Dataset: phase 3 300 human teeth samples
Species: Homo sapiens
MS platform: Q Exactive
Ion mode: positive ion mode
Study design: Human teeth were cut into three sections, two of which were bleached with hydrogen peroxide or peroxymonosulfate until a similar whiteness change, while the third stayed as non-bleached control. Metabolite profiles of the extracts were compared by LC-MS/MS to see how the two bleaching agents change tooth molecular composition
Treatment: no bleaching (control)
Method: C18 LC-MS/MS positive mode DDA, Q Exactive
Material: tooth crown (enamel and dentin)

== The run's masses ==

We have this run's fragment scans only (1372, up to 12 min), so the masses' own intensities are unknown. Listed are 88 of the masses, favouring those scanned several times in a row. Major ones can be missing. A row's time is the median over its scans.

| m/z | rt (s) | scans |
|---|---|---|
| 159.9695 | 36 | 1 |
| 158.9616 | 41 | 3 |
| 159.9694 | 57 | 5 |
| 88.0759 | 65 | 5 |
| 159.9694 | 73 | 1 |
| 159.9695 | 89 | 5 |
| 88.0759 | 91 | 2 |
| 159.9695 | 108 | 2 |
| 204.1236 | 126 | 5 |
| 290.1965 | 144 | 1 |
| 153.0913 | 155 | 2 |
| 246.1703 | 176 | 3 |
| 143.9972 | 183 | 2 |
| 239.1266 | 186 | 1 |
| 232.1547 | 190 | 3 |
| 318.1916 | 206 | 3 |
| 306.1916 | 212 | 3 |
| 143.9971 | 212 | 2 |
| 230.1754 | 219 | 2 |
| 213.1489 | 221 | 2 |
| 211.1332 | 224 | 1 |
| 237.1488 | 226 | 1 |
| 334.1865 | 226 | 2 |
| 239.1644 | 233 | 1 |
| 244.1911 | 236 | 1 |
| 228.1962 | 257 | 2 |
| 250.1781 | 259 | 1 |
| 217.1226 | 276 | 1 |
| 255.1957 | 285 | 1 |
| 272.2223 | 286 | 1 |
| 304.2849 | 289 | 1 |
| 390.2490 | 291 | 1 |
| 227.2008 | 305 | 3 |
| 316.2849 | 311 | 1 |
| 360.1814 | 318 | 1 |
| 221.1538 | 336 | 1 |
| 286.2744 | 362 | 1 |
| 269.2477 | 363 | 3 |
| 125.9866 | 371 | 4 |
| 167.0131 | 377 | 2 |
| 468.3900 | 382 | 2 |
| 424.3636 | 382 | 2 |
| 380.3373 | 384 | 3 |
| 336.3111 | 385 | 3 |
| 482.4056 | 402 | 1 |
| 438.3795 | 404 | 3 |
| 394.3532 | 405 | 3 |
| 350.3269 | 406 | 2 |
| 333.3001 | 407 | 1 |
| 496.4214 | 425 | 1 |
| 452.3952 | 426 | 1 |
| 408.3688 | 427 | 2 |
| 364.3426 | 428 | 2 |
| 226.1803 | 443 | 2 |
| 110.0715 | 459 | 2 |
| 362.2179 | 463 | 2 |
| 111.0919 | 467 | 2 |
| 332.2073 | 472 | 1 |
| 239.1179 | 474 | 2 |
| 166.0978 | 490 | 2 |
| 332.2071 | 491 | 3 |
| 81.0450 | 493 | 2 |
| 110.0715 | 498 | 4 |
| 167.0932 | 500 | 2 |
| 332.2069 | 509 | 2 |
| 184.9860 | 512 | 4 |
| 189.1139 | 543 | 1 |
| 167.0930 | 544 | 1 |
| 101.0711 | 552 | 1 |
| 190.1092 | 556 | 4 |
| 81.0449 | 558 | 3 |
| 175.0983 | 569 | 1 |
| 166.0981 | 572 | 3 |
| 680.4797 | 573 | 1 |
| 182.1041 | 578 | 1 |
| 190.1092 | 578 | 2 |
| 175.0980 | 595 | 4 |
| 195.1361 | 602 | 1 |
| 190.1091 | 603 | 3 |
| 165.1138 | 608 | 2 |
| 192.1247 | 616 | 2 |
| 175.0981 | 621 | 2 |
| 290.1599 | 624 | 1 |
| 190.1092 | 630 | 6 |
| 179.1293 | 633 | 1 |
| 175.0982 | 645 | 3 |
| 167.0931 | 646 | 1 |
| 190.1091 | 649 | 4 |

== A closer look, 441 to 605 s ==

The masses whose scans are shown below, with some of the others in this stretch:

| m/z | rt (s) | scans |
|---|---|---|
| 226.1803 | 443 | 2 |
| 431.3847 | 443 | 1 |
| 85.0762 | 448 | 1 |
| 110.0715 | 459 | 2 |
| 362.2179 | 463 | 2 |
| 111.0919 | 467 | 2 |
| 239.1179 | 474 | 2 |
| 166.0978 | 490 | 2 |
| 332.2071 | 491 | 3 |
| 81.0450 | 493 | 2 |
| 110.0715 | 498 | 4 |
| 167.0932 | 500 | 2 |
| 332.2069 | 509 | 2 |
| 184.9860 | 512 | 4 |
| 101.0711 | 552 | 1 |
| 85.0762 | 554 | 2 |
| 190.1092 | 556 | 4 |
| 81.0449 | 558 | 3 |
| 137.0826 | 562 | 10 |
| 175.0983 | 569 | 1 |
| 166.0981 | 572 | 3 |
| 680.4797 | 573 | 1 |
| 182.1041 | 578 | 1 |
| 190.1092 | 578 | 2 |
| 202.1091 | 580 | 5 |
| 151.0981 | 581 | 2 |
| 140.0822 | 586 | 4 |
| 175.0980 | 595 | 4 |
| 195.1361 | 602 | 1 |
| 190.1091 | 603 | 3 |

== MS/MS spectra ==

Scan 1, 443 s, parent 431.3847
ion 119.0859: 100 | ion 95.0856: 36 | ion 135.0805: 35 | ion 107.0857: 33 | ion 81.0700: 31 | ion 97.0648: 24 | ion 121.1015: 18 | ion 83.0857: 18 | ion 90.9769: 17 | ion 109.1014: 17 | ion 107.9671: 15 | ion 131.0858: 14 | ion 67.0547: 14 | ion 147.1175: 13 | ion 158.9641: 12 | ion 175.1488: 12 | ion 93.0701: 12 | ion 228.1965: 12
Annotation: Formula candidates: C24H51N2O4+ 0.52. Assuming C24H51N2O4+: peaks explained: 228.1965 C13H26NO2+, 175.1488 C13H19+, 147.1175 C11H15+, 135.0805 C9H11O+, 131.0858 C10H11+, 121.1015 C9H13+, 119.0859 C9H11+, 109.1014 C8H13+, 107.0857 C8H11+, 97.0648 C6H9O+, 95.0856 C7H11+, 93.0701 C7H9+, 83.0857 C6H11+, 81.0700 C6H9+, 67.0547 C5H7+.

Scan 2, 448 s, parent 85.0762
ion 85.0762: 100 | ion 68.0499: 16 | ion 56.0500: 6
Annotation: C4H9N2+; most likely C4H8N2 as [M+H]+. No structure assigned. This scan alone may not settle the call. Estimated probability 0.87.
Annotated peaks:
85.0762 C4H9N2+ (precursor)
68.0499 C4H6N+
56.0500 C3H6N+
Possible structures for C4H8N2 [M+H]+ (probability):
(2-iminocyclopropyl)methanamine, N=C1CC1CN: 0.07
cyclobut-2-ene-1,2-diamine, NC1=CCC1N: 0.03
none of these: 0.90

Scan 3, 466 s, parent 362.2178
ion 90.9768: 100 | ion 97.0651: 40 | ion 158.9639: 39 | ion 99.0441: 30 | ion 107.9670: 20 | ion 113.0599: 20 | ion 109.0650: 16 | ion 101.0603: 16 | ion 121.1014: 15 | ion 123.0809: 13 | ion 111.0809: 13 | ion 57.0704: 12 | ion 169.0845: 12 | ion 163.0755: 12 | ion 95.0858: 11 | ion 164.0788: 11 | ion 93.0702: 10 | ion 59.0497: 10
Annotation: Tentative composition C17H32NO7+. This scan alone may not settle the call. Estimated probability 0.71.
Annotated peaks:
163.0755 C10H11O2+
123.0809 C8H11O+
121.1014 C9H13+
113.0599 C6H9O2+
111.0809 C7H11O+
109.0650 C7H9O+
101.0603 C5H9O2+
99.0441 C5H7O2+
97.0651 C6H9O+
95.0858 C7H11+
93.0702 C7H9+
59.0497 C3H7O+
57.0704 C4H9+

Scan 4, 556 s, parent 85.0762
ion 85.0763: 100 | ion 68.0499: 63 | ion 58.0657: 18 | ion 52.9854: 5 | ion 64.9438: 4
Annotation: C4H9N2+; most likely C4H8N2 as [M+H]+. No structure assigned. Estimated probability 0.91.
Annotated peaks:
85.0763 C4H9N2+ (precursor)
68.0499 C4H6N+
58.0657 C3H8N+

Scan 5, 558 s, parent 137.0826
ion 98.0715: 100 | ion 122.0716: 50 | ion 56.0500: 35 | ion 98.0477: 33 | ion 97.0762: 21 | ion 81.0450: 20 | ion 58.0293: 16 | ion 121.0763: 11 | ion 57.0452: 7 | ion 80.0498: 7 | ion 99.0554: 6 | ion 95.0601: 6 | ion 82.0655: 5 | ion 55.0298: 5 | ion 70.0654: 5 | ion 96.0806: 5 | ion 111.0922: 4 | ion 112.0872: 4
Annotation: The ion is C6H9N4+. Estimated probability 0.99.
Annotated peaks:
98.0715 C4H8N3+
97.0762 C5H9N2+
95.0601 C5H7N2+
82.0655 C5H8N+
81.0450 C4H5N2+
80.0498 C5H6N+
70.0654 C4H8N+
57.0452 C2H5N2+
56.0500 C3H6N+
55.0298 C2H3N2+

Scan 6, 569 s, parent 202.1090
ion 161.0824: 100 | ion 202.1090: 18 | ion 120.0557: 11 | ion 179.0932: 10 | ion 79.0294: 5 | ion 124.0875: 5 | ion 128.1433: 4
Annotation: The ion is C10H12N5+. Estimated probability 0.99.
Annotated peaks:
202.1090 C10H12N5+ (precursor)
161.0824 C8H9N4+
124.0875 C6H10N3+
120.0557 C6H6N3+
79.0294 C4H3N2+

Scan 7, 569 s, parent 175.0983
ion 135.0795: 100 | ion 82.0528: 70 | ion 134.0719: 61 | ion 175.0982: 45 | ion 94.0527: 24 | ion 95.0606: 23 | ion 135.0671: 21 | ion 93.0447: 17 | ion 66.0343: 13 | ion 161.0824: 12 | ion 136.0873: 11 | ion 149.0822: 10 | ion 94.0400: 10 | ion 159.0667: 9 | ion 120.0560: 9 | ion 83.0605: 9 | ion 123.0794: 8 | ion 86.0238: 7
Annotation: The ion is C9H11N4+. Estimated probability 1.00.
Annotated peaks:
175.0982 C9H11N4+ (precursor)
161.0824 C8H9N4+
159.0667 C8H7N4+
149.0822 C7H9N4+
136.0873 C7H10N3+
135.0795 C7H9N3+•
135.0671 C6H7N4+
134.0719 C7H8N3+
120.0560 C6H6N3+
95.0606 C5H7N2+
94.0527 C5H6N2+•
94.0400 C4H4N3+
93.0447 C5H5N2+
83.0605 C4H7N2+
66.0343 C4H4N+

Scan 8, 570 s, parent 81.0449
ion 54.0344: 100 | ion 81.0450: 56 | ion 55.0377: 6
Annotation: The ion is C4H5N2+. Possibly formed in the source. Estimated probability 1.00.
Annotated peaks:
81.0450 C4H5N2+ (precursor)
54.0344 C3H4N+

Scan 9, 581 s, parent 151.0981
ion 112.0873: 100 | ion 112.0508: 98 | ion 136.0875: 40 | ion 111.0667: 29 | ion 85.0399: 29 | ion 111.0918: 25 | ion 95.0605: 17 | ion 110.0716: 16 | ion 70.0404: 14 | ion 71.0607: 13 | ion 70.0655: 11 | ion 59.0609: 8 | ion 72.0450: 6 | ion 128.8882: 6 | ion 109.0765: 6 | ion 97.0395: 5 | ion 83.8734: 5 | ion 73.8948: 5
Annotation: The ion is C7H11N4+. Estimated probability 0.98.
Annotated peaks:
112.0873 C5H10N3+
111.0918 C6H11N2+
111.0667 C4H7N4+
110.0716 C5H8N3+
109.0765 C6H9N2+
95.0605 C5H7N2+
71.0607 C3H7N2+
70.0655 C4H8N+
59.0609 C2H7N2+

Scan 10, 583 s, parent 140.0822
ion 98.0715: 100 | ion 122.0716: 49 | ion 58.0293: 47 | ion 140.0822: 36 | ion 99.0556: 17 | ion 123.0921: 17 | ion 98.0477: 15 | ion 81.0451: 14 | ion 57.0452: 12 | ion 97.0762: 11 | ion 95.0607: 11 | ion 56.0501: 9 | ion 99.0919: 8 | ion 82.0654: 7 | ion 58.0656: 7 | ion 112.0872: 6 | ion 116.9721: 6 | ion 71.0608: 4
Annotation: The ion is C6H10N3O+. Estimated probability 0.99.
Annotated peaks:
140.0822 C6H10N3O+ (precursor)
122.0716 C6H8N3+
112.0872 C5H10N3+
99.0556 C4H7N2O+
98.0715 C4H8N3+
97.0762 C5H9N2+
95.0607 C5H7N2+
82.0654 C5H8N+
81.0451 C4H5N2+
71.0608 C3H7N2+
58.0656 C3H8N+
58.0293 C2H4NO+
57.0452 C2H5N2+
56.0501 C3H6N+

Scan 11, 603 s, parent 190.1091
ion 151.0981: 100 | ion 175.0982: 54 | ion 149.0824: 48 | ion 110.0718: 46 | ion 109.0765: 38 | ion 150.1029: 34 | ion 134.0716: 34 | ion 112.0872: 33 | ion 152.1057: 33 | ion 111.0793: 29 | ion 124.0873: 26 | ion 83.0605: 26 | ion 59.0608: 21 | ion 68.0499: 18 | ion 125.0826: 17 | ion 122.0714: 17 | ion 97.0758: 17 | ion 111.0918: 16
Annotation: Tentative composition C9H12N5+. Estimated probability 0.53.
Annotated peaks:
151.0981 C7H11N4+
150.1029 C8H12N3+
149.0824 C7H9N4+
134.0716 C7H8N3+
125.0826 C5H9N4+
124.0873 C6H10N3+
122.0714 C6H8N3+
112.0872 C5H10N3+
110.0718 C5H8N3+
109.0765 C6H9N2+
97.0758 C5H9N2+
83.0605 C4H7N2+
68.0499 C4H6N+
59.0608 C2H7N2+

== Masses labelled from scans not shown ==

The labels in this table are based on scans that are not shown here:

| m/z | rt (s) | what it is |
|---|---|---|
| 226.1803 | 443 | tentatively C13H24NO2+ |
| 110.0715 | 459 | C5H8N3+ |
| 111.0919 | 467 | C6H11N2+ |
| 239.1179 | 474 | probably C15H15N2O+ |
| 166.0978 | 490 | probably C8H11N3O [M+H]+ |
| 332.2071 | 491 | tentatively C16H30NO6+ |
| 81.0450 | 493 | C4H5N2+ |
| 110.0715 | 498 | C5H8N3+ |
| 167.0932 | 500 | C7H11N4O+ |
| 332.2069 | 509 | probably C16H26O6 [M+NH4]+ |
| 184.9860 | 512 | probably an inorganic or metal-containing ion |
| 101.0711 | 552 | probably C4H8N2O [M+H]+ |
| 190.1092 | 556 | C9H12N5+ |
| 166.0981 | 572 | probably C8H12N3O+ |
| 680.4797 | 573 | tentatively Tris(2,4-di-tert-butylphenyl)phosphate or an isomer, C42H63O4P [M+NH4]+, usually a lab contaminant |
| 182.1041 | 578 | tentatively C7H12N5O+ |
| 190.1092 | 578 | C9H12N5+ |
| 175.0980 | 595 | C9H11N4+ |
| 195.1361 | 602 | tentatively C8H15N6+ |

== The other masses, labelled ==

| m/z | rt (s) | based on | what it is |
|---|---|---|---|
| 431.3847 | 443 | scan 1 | not assigned |
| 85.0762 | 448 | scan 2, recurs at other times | probably C4H8N2 [M+H]+ (perhaps background, or a peak's tail) |
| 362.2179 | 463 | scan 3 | tentatively C17H32NO7+ |
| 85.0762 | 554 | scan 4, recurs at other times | probably C4H8N2 [M+H]+ (perhaps background, or a peak's tail) |
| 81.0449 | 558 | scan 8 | C4H5N2+ |
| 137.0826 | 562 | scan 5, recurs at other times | C6H9N4+ (perhaps background, or a peak's tail) |
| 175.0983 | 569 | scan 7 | C9H11N4+ |
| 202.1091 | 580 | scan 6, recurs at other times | C10H12N5+ (perhaps background, or a peak's tail) |
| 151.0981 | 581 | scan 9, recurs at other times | C7H11N4+ (perhaps background, or a peak's tail) |
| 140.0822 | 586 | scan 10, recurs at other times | C6H10N3O+ (perhaps background, or a peak's tail) |
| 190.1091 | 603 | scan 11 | tentatively C9H12N5+ |